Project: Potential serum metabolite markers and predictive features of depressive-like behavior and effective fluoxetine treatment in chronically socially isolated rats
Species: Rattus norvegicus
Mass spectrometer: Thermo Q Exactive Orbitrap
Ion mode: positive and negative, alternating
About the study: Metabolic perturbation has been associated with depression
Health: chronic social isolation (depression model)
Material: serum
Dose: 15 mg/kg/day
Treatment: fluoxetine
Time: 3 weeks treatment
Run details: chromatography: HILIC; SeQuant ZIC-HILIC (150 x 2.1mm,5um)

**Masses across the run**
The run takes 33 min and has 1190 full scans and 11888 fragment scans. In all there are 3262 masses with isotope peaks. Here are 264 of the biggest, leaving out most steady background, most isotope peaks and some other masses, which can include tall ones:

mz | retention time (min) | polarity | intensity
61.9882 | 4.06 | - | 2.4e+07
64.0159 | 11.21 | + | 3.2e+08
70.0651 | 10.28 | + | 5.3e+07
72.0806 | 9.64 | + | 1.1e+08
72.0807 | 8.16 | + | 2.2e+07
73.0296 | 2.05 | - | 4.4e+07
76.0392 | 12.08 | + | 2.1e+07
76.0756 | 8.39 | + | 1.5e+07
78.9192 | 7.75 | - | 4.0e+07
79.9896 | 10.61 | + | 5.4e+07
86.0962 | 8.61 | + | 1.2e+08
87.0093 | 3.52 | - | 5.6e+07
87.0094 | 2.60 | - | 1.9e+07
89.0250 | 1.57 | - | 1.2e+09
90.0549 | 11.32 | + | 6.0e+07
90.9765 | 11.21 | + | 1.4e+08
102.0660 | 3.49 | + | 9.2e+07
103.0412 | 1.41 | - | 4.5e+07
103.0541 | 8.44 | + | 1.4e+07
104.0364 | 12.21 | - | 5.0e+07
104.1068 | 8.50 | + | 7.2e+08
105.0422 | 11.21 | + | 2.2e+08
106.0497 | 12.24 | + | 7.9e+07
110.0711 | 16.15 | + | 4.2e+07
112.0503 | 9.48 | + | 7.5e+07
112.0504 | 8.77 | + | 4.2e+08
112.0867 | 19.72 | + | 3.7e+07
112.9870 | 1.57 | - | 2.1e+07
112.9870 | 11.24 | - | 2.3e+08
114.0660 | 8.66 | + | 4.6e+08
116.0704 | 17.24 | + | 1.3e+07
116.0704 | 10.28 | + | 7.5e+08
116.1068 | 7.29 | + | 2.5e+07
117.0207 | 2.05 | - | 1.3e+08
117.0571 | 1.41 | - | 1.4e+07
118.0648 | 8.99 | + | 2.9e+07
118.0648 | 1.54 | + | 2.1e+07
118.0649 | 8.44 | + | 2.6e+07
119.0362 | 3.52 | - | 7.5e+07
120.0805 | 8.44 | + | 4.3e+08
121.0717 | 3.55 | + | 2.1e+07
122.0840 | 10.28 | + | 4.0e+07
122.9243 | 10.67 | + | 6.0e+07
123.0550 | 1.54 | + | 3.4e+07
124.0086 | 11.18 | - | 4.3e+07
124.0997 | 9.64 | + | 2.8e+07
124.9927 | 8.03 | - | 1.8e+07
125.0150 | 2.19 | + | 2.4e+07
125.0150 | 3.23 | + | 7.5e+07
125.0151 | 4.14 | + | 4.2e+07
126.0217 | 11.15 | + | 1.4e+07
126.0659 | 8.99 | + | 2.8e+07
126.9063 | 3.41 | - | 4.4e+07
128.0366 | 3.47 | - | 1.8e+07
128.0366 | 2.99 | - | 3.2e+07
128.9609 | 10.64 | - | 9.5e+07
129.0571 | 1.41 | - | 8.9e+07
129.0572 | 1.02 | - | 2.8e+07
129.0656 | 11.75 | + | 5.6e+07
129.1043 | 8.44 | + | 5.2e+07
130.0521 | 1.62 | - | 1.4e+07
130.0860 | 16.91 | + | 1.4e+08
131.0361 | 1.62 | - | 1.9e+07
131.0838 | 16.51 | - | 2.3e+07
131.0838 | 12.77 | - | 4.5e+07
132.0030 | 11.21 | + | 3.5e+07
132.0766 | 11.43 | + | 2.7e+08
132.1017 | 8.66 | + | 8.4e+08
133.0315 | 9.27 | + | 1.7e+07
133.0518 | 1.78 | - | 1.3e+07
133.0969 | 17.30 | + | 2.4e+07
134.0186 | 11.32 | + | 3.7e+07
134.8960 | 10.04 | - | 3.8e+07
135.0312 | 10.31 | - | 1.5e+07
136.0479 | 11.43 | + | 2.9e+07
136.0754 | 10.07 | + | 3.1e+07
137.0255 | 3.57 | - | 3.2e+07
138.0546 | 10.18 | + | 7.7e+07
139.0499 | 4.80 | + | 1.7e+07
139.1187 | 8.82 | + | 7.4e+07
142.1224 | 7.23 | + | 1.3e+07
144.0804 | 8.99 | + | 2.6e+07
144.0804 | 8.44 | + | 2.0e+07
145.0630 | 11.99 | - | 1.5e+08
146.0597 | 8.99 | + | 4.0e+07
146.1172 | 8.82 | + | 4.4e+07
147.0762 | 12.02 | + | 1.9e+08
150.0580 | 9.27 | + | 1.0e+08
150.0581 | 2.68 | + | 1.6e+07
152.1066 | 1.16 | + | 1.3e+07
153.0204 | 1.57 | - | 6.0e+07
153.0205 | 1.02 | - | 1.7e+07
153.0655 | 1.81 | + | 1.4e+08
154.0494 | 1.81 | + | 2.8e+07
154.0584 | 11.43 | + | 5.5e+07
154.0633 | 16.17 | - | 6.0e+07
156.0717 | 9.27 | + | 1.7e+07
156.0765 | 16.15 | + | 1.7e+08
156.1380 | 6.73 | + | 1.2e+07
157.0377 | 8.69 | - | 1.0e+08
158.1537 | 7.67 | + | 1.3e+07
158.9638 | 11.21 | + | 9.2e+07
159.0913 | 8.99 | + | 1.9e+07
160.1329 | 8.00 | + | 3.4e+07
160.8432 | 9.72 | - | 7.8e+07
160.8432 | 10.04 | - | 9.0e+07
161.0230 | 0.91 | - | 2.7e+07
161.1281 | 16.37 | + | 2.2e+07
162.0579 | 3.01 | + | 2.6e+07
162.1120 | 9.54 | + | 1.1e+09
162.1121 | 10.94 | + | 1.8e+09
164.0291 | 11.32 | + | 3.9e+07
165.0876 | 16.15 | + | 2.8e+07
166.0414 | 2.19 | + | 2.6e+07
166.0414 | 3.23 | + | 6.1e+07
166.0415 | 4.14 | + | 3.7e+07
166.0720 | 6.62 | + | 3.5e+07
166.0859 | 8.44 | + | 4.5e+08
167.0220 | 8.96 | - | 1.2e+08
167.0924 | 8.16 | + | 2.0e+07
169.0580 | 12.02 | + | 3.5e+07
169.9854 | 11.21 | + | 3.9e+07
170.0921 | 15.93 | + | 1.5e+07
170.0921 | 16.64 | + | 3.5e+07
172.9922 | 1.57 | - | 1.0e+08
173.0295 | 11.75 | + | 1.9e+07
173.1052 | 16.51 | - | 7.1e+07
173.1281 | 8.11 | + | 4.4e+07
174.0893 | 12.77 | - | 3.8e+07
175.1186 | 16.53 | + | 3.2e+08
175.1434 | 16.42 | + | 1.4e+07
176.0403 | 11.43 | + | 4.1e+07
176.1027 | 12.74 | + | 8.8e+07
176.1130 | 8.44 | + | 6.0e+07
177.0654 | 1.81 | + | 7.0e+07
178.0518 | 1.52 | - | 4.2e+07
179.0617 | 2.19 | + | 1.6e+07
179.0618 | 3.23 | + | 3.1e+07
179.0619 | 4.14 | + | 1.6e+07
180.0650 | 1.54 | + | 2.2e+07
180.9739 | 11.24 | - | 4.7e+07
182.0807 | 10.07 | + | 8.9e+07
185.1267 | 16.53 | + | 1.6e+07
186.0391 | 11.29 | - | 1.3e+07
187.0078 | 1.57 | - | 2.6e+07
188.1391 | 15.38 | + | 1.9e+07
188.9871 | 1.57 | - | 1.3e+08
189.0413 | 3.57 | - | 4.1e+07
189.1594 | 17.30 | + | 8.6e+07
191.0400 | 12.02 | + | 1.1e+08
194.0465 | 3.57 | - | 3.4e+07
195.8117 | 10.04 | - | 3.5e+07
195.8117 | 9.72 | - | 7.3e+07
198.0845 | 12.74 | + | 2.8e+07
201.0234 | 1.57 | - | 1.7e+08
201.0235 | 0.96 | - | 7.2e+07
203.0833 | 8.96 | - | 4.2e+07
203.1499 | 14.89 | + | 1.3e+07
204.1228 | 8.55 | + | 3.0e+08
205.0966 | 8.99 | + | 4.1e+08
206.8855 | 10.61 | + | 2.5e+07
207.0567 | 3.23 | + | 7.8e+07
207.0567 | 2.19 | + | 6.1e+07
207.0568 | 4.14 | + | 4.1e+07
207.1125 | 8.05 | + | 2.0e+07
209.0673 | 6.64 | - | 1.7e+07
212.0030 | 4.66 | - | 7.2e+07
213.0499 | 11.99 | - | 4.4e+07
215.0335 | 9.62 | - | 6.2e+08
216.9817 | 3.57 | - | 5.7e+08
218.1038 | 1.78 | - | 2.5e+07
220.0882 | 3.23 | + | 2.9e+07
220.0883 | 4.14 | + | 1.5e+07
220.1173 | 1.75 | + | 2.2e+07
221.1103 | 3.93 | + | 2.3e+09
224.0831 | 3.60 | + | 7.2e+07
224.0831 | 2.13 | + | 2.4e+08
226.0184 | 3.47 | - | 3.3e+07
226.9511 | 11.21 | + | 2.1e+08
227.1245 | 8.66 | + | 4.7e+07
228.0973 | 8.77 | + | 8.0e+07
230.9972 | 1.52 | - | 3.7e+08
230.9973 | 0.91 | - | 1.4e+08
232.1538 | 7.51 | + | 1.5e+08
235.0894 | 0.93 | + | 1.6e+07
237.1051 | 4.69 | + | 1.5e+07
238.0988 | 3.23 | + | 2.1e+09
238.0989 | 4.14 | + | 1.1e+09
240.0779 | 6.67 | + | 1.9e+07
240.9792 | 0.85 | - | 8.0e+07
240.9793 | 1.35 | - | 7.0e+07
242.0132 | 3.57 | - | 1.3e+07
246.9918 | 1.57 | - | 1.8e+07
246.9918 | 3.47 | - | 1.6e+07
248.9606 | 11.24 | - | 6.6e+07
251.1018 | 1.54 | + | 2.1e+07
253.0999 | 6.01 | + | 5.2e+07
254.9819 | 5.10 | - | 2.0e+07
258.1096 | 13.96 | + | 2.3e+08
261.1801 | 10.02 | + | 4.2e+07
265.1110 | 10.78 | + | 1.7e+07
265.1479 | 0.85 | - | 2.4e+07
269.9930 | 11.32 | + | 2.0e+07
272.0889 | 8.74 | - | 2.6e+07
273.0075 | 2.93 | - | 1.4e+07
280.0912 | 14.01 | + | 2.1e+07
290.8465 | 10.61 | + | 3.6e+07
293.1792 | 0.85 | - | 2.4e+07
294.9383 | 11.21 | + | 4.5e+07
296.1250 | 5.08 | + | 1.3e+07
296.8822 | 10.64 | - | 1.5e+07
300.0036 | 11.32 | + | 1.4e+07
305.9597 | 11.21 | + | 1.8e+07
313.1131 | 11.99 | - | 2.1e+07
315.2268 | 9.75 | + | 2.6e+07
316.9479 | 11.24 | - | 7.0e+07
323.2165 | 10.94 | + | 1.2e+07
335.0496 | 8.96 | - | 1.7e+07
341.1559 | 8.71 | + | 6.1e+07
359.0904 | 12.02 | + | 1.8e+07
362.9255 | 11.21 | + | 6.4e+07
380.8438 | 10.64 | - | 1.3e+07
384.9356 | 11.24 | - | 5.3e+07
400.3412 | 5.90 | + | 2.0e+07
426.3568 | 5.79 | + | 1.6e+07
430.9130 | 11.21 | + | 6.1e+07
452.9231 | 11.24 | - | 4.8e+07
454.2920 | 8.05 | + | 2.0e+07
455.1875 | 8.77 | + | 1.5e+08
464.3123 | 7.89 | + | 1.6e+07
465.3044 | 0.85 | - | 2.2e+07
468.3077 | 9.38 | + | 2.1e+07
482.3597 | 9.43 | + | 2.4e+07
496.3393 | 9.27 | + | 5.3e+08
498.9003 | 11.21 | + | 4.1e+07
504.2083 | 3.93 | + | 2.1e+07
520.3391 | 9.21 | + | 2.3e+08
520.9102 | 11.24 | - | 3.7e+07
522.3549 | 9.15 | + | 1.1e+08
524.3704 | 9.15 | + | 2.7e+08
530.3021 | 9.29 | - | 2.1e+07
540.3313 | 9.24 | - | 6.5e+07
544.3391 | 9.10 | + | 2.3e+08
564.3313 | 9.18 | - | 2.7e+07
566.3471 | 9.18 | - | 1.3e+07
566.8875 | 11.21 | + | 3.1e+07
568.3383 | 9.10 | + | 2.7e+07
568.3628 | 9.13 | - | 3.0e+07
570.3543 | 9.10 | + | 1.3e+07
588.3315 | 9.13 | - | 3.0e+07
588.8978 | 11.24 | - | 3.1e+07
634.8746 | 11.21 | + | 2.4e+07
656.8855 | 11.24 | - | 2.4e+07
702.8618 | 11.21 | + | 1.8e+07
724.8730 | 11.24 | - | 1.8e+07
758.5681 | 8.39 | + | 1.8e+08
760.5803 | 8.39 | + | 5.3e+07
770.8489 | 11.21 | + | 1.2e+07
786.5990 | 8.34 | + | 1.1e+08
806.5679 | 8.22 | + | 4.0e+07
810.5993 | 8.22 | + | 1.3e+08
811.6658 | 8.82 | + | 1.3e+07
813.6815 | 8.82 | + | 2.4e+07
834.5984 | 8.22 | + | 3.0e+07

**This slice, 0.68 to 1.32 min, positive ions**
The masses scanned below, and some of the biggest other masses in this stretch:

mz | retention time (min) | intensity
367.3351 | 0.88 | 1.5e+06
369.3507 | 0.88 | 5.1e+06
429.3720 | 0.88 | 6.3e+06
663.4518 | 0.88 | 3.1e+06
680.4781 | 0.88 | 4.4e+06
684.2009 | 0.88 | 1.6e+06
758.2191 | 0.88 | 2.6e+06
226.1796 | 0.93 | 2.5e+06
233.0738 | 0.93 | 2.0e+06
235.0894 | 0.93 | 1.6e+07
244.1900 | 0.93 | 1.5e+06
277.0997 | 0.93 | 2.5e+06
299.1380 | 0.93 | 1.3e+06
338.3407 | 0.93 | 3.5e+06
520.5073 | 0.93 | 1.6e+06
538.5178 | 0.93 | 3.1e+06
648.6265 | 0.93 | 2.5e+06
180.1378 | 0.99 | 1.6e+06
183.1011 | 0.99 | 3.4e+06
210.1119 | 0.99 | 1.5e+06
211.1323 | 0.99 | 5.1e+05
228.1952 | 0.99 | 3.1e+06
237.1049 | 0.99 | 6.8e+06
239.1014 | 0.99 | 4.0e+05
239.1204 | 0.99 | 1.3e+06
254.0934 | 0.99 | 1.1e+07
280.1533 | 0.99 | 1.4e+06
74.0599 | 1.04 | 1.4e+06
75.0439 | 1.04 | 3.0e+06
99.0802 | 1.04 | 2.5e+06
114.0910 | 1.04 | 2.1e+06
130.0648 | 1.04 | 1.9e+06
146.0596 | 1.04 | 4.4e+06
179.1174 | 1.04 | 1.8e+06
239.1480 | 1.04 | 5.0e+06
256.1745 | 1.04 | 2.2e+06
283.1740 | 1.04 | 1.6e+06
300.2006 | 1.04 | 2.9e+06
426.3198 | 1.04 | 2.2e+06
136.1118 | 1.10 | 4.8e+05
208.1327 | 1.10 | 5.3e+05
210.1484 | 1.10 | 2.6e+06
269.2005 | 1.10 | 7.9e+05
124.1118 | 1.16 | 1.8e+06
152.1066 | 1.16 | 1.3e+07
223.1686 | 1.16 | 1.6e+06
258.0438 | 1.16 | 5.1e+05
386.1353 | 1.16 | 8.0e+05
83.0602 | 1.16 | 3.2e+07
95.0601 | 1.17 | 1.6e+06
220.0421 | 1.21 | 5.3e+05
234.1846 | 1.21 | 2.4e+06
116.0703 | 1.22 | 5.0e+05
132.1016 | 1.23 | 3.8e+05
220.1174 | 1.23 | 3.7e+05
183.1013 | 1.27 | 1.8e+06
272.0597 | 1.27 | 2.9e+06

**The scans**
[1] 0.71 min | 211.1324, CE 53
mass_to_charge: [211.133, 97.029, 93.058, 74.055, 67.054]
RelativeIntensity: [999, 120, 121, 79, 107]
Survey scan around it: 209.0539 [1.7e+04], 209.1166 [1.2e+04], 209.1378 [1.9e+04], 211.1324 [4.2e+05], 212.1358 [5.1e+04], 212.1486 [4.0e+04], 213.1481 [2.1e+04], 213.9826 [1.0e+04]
Best ion formula, uncertain: C12H19O3+.
Peak assignments: 67.054: C5H7+ | 97.029: C5H5O2+ | 211.133: C12H19O3+ precursor

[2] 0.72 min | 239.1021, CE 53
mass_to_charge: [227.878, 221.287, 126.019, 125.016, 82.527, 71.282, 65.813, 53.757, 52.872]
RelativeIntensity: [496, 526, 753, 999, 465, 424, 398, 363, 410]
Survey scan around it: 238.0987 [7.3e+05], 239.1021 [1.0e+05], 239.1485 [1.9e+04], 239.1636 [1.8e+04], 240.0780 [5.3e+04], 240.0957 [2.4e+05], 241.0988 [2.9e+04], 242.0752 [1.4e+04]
Best ion formula, uncertain: C11H15N2O4+. This scan alone may not settle the call. Much of the strong signal is not assigned to this ion.

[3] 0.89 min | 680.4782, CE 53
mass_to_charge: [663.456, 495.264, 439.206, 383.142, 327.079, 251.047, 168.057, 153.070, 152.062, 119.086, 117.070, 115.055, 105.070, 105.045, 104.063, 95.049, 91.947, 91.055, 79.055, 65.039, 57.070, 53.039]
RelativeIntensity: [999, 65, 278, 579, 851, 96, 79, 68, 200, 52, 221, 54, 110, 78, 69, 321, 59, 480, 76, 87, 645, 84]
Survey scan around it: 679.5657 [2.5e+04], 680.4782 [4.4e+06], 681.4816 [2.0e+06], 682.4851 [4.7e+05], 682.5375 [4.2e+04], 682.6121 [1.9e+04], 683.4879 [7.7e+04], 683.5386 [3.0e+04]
Composition C42H67NO4P+; not identified further. Class: Organic phosphoric acids and derivatives.
Peak assignments: 53.039: C4H5+ | 57.070: C4H9+ | 65.039: C5H5+ | 79.055: C6H7+ | 91.055: C7H7+ | 95.049: C6H7O+ | 105.070: C8H9+ | 115.055: C9H7+ | 117.070: C9H9+ | 119.086: C9H11+ | 153.070: C12H9+ | 251.047: C12H12O4P+ | 327.079: C18H16O4P+ | 383.142: C22H24O4P+ | 663.456: C42H64O4P+ (loss of NH3)

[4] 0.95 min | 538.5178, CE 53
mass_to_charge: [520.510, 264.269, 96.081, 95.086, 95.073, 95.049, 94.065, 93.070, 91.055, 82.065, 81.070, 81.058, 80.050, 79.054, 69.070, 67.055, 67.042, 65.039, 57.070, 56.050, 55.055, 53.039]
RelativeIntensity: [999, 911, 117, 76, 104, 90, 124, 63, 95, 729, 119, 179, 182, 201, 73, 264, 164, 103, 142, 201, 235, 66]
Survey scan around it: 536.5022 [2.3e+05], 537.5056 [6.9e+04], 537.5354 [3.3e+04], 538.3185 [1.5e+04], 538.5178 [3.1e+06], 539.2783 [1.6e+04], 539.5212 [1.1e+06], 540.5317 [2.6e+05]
C34H68NO3+; most likely C34H67NO3 as [M+H]+. No structure assigned. Class: Sphingolipids.
Peak assignments: 53.039: C4H5+ | 55.055: C4H7+ | 56.050: C3H6N+ | 57.070: C4H9+ | 65.039: C5H5+ | 67.055: C5H7+ | 69.070: C5H9+ | 79.054: C6H7+ | 80.050: C5H6N+ | 81.070: C6H9+ | 82.065: C5H8N+ | 91.055: C7H7+ | 93.070: C7H9+ | 94.065: C6H8N+ | 95.049: C6H7O+ | 95.086: C7H11+ | 96.081: C6H10N+ | 264.269: C18H34N+ | 520.510: C34H66NO2+ (loss of H2O)

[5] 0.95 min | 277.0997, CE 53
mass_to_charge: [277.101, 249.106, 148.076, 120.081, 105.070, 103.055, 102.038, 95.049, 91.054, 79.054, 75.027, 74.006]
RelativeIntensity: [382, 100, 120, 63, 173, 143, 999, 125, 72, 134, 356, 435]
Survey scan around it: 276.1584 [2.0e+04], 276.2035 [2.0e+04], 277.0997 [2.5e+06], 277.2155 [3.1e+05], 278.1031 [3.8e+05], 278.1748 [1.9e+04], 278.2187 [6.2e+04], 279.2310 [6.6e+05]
Composition C14H17N2O2S+; not identified further. Class: Azolidines.
Peak assignments: 74.006: C2H4NS+ | 75.027: C3H7S+ | 79.054: C6H7+ | 91.054: C7H7+ | 95.049: C6H7O+ | 102.038: C4H8NS+ | 103.055: C8H7+ | 105.070: C8H9+ | 120.081: C8H10N+ | 148.076: C9H10NO+ | 249.106: C13H17N2OS+ (loss of CO) | 277.101: C14H17N2O2S+ precursor

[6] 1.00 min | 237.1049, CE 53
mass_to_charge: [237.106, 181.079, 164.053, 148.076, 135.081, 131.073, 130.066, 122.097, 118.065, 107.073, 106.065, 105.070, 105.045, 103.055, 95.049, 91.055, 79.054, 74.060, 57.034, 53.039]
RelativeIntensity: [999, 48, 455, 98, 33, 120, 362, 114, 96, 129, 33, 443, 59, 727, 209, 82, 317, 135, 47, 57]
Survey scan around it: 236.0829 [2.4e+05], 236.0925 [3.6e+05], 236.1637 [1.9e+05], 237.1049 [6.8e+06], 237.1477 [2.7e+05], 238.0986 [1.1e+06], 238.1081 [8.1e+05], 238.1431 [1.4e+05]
C12H17N2OS+; most likely C12H16N2OS as [M+H]+. No structure assigned. Class: Benzene and substituted derivatives.
Peak assignments: 53.039: C4H5+ | 57.034: C3H5O+ | 74.060: C3H8NO+ | 79.054: C6H7+ | 91.055: C7H7+ | 95.049: C6H7O+ | 103.055: C8H7+ | 105.045: C6H5N2+ | 105.070: C8H9+ | 106.065: C7H8N+ | 118.065: C8H8N+ | 122.097: C8H12N+ | 130.066: C9H8N+ | 131.073: C9H9N+• | 135.081: C9H11O+ | 148.076: C9H10NO+ (loss of C3H7NS) | 164.053: C9H10NS+ (loss of C3H7NO) | 181.079: C9H13N2S+ (loss of C3H4O) | 237.106: C12H17N2OS+ precursor

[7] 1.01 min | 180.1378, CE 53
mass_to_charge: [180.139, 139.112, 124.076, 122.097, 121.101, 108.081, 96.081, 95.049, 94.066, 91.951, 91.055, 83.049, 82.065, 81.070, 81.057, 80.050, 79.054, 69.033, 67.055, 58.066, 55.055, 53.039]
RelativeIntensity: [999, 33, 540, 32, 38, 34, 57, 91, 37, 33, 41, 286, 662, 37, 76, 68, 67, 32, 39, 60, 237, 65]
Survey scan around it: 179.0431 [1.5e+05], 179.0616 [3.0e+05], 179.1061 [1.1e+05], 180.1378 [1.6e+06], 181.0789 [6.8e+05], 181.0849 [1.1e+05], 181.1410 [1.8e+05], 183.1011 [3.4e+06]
Composition C11H18NO+; not identified further.
Peak assignments: 53.039: C4H5+ | 55.055: C4H7+ | 58.066: C3H8N+ | 67.055: C5H7+ | 69.033: C4H5O+ | 79.054: C6H7+ | 80.050: C5H6N+ | 81.070: C6H9+ (loss of C5H9NO) | 82.065: C5H8N+ (loss of C6H10O) | 83.049: C5H7O+ (loss of C6H11N) | 91.055: C7H7+ (loss of C4H11NO) | 94.066: C6H8N+ (loss of C5H10O) | 95.049: C6H7O+ (loss of C5H11N) | 96.081: C6H10N+ (loss of C5H8O) | 108.081: C7H10N+ (loss of C4H8O) | 121.101: C9H13+ (loss of C2H5NO) | 122.097: C8H12N+ (loss of C3H6O) | 124.076: C7H10NO+ (loss of C4H8) | 139.112: C9H15O+ (loss of C2H3N) | 180.139: C11H18NO+ precursor

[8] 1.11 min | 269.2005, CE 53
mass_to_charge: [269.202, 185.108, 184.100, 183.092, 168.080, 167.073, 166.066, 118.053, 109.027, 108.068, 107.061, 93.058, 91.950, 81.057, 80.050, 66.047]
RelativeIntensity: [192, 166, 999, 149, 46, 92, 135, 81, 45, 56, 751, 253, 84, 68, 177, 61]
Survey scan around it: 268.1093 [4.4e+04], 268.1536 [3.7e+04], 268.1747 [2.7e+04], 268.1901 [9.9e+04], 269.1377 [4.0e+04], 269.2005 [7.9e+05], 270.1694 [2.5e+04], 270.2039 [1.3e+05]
C18H24N2, seen as [M+H]+; assigned to 6PPD, CC(C)CC(C)Nc1ccc(Nc2ccccc2)cc1. Class: Organonitrogen compounds. This scan alone may not settle the call.
Ranked candidates for C18H24N2 [M+H]+: 6PPD, CC(C)CC(C)Nc1ccc(Nc2ccccc2)cc1 93% | other 7%
Peak assignments: 80.050: C5H6N+ | 93.058: C6H7N+• | 107.061: C6H7N2+ | 183.092: C12H11N2+ (loss of C6H14) | 184.100: C12H12N2+• | 185.108: C12H13N2+ (loss of C6H12) | 269.202: C18H25N2+ precursor

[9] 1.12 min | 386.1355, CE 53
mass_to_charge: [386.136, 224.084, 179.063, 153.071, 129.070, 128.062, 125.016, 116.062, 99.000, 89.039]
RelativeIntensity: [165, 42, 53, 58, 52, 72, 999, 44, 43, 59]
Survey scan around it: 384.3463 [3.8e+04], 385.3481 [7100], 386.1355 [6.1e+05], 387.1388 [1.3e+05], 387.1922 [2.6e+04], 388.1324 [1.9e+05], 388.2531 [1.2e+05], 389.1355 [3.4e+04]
Candidate ion formulas, none certain: C17H25NO7P+ 0.37; C18H25ClNO6+ 0.31. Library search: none.

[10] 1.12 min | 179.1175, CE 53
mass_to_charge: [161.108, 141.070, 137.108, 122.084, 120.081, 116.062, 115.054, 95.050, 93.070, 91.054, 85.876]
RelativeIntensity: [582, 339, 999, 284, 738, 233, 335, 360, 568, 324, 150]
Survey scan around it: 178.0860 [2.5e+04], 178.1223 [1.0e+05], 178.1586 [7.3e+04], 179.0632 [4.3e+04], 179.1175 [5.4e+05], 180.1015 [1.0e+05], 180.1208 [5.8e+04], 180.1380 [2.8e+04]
Composition C10H15N2O+; not identified further. Class: Benzene and substituted derivatives.
Peak assignments: 91.054: C7H7+ (loss of C3H8N2O) | 93.070: C7H9+ (loss of C3H6N2O) | 95.050: C6H7O+ (loss of C4H8N2) | 115.054: C9H7+ | 116.062: C9H8+• | 120.081: C8H10N+ (loss of C2H5NO) | 122.084: C7H10N2+• | 137.108: C8H13N2+ (loss of C2H2O) | 161.108: C10H13N2+ (loss of H2O)

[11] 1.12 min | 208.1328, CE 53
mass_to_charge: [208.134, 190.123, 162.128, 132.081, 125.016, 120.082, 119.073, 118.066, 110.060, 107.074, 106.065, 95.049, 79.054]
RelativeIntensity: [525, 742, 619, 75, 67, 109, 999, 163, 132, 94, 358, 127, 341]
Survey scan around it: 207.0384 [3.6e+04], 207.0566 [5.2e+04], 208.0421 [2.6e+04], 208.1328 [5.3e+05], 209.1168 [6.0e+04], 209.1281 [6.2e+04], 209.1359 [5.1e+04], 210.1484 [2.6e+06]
Composition C12H18NO2+; not identified further. Class: Pyridines and derivatives.
Peak assignments: 79.054: C6H7+ | 95.049: C6H7O+ | 106.065: C7H8N+ | 110.060: C6H8NO+ (loss of C6H10O) | 118.066: C8H8N+ (loss of C4H10O2) | 119.073: C8H9N+• | 120.082: C8H10N+ (loss of C4H8O2) | 132.081: C9H10N+ (loss of C3H8O2) | 162.128: C11H16N+ (loss of CH2O2) | 190.123: C12H16NO+ (loss of H2O) | 208.134: C12H18NO2+ precursor

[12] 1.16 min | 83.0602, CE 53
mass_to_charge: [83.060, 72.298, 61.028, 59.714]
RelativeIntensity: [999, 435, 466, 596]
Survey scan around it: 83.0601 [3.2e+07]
Composition C4H7N2+; not identified further. This scan alone may not settle the call. Much of the strong signal is not assigned to this ion.

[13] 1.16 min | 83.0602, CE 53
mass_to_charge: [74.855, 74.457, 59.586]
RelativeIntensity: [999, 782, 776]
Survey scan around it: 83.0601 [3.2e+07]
Composition C4H7N2+; not identified further. This scan alone may not settle the call. Much of the strong signal is not assigned to this ion.

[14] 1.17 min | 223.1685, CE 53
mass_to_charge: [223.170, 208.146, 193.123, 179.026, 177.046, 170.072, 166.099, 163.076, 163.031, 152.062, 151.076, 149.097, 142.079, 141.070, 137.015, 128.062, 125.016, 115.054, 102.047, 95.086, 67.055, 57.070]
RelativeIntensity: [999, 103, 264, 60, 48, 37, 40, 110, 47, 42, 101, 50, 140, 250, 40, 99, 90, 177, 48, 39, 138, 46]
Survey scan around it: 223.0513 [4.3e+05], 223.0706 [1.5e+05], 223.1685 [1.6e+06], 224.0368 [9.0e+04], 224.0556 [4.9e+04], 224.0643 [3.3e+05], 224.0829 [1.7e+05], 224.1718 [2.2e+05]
Best ion formula, uncertain: C14H23O2+.
Peak assignments: 57.070: C4H9+ | 67.055: C5H7+ | 95.086: C7H11+ | 102.047: C8H6+• | 115.054: C9H7+ | 149.097: C10H13O+ (loss of C4H10O) | 151.076: C9H11O2+ (loss of C5H12) | 166.099: C10H14O2+• | 193.123: C12H17O2+ (loss of C2H6) | 208.146: C13H20O2+• | 223.170: C14H23O2+ precursor

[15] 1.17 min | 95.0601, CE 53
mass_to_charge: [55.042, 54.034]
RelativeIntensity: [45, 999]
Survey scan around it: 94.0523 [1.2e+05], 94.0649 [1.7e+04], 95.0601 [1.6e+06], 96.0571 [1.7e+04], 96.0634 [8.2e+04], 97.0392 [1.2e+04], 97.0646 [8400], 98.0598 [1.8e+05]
Composition C5H7N2+; not identified further.
Peak assignments: 54.034: C3H4N+ (loss of C2H3N)

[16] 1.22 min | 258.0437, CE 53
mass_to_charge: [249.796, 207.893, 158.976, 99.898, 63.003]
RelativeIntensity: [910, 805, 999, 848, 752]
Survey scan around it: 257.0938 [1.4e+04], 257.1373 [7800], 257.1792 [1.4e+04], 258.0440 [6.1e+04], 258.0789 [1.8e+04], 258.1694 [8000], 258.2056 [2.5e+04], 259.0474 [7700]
Likely inorganic or metal-containing ion. The spectrum may be mixed.

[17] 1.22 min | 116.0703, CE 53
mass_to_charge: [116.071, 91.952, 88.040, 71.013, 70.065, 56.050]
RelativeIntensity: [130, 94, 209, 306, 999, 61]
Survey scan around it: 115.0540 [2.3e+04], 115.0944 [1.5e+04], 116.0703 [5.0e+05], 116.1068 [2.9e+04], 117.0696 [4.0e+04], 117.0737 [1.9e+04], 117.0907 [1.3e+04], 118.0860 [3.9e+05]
C5H10NO2+; most likely C5H9NO2 as [M+H]+. No structure assigned. Class: Carboxylic acids and derivatives.
Ranked candidates for C5H9NO2 [M+H]+: Proline, O=C(O)C1CCCN1 41% | other 59%
Peak assignments: 56.050: C3H6N+ (loss of C2H4O2) | 70.065: C4H8N+ (loss of CH2O2) | 71.013: C3H3O2+ (loss of C2H7N) | 88.040: C3H6NO2+ (loss of C2H4) | 116.071: C5H10NO2+ precursor

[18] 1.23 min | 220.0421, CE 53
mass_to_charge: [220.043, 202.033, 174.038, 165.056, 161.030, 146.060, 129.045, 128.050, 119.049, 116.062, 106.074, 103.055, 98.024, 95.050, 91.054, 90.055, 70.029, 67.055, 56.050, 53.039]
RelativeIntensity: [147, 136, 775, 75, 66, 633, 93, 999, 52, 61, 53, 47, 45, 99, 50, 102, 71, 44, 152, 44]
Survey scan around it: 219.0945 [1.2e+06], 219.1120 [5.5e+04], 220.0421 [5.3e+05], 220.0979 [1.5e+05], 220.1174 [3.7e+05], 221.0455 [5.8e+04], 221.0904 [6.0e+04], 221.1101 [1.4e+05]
Tentatively 2-quinolin-2-ylsulfanylacetic acid, O=C(O)CSc1ccc2ccccc2n1 (C11H9NO2S, [M+H]+). The spectrum may be mixed.
Ranked candidates for C11H9NO2S [M+H]+: 2-quinolin-2-ylsulfanylacetic acid, O=C(O)CSc1ccc2ccccc2n1 53% | other 47%
Peak assignments: 53.039: C4H5+ | 56.050: C3H6N+ | 67.055: C5H7+ | 70.029: C3H4NO+ | 91.054: C7H7+ | 95.050: C6H7O+ | 98.024: C4H4NO2+ | 103.055: C8H7+ | 119.049: C8H7O+ | 128.050: C9H6N+ (loss of C2H4O2S) | 146.060: C9H8NO+ (loss of C2H2OS) | 174.038: C10H8NS+ (loss of CH2O2) | 202.033: C11H8NOS+ (loss of H2O) | 220.043: C11H10NO2S+ precursor

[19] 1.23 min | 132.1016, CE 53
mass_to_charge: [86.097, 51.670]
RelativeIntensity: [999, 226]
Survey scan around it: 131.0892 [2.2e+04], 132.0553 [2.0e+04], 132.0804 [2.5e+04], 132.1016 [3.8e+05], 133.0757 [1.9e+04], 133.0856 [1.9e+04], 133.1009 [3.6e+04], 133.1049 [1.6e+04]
C6H14NO2+; most likely C6H13NO2 as [M+H]+. No structure assigned. Class: Carboxylic acids and derivatives. This scan alone may not settle the call.
Ranked candidates for C6H13NO2 [M+H]+: Isoleucine, CCC(C)C(N)C(=O)O 25% | Leucine, CC(C)CC(N)C(=O)O 4% | other 71%
Peak assignments: 86.097: C5H12N+ (loss of CH2O2)

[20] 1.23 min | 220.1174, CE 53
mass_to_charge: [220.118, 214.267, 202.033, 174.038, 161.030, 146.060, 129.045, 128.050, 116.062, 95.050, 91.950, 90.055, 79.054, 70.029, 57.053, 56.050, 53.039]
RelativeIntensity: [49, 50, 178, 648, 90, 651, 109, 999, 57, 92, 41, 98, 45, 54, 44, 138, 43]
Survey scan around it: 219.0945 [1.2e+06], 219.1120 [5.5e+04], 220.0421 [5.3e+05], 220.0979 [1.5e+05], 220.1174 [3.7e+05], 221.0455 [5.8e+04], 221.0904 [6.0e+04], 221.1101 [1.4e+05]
No formula scored well. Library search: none. The spectrum may be mixed.

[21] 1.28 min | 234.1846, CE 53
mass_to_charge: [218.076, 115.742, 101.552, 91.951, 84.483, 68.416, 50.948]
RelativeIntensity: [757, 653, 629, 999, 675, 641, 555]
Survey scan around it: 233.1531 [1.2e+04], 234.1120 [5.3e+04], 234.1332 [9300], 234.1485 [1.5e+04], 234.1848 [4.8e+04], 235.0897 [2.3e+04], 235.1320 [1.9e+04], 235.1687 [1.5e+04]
Best ion formula, uncertain: C15H24NO+. Much of the strong signal is not assigned to this ion. The spectrum may be mixed.

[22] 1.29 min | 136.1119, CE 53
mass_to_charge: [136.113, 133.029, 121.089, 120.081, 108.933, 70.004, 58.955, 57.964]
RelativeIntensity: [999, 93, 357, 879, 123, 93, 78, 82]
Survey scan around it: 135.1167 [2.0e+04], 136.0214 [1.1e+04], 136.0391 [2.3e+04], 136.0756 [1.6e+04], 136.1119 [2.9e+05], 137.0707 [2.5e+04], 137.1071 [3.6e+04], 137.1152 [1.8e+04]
Composition C9H14N+; not identified further.
Peak assignments: 120.081: C8H10N+ (loss of CH4) | 121.089: C8H11N+• | 136.113: C9H14N+ precursor

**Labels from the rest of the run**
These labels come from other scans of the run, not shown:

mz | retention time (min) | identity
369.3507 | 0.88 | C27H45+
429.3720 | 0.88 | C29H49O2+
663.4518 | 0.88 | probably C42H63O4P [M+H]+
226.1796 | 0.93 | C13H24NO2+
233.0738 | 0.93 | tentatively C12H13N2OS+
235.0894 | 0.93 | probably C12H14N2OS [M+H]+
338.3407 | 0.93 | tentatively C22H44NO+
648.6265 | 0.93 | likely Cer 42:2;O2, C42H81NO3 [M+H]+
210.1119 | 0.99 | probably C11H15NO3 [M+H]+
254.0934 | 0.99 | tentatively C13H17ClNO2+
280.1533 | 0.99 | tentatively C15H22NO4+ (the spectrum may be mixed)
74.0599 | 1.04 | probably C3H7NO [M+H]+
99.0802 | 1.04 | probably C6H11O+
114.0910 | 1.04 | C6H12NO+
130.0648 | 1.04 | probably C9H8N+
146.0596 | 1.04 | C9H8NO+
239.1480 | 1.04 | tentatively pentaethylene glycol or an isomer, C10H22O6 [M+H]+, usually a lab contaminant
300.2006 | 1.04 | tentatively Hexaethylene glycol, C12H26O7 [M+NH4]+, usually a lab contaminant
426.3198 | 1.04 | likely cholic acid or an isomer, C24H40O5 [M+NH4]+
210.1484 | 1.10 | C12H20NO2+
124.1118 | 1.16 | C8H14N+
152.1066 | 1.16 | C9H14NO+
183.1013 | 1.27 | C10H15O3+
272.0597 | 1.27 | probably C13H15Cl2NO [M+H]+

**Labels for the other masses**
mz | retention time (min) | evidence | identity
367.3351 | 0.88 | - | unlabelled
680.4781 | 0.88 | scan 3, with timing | probably [M+NH4]+ of the molecule that gives 663.4518 (C42H63O4P)
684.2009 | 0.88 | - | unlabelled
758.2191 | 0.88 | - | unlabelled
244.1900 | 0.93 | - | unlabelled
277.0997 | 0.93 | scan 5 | C14H17N2O2S+
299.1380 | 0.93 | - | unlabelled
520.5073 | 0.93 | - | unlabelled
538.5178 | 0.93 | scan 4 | probably C34H67NO3 [M+H]+
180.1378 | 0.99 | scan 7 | C11H18NO+
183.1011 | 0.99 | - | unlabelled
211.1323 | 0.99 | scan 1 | tentatively C12H19O3+
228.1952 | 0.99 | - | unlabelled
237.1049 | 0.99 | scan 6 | probably C12H16N2OS [M+H]+
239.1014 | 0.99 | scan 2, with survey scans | probably an isotope peak of 237.1049, and not the ion that its scan alone suggests
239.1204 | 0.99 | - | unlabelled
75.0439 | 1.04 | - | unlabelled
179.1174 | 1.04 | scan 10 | C10H15N2O+
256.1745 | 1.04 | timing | probably [M+NH4]+ of the molecule that gives 239.1480 (tentatively pentaethylene glycol or an isomer), usually a lab contaminant
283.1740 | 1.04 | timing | probably [M+H]+ of the molecule that gives 300.2006 (tentatively Hexaethylene glycol), usually a lab contaminant
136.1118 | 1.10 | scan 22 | C9H14N+
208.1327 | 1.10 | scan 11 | C12H18NO2+
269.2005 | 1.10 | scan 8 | likely 6PPD, C18H24N2 [M+H]+, usually a lab contaminant
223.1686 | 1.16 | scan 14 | tentatively C14H23O2+
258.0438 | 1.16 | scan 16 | probably an inorganic or metal-containing ion
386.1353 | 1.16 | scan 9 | unlabelled
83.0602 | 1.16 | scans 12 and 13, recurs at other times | probably C4H7N2+ (the spectrum may be mixed) (perhaps background, or a peak's tail)
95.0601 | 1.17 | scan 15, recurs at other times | C5H7N2+ (perhaps background, or a peak's tail)
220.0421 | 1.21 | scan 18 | tentatively 2-quinolin-2-ylsulfanylacetic acid, C11H9NO2S [M+H]+ (the spectrum may be mixed)
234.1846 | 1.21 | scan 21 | tentatively C15H24NO+ (the spectrum may be mixed)
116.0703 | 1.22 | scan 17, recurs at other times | probably C5H9NO2 [M+H]+ (perhaps background, or a peak's tail)
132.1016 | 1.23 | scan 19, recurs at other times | probably C6H13NO2 [M+H]+ (perhaps background, or a peak's tail)
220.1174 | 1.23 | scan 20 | unlabelled

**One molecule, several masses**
- At 0.88 min, 2 masses probably come from one molecule, C42H63O4P: 663.4518 [M+H]+ and 680.4781 [M+NH4]+.
- At 1.04 min, 2 masses probably come from one molecule, tentatively pentaethylene glycol or an isomer (C10H22O6), usually a lab contaminant: 239.1480 [M+H]+ and 256.1745 [M+NH4]+.
- At 1.04 min, 2 masses probably come from one molecule, tentatively Hexaethylene glycol (C12H26O7), usually a lab contaminant: 300.2006 [M+NH4]+ and 283.1740 [M+H]+.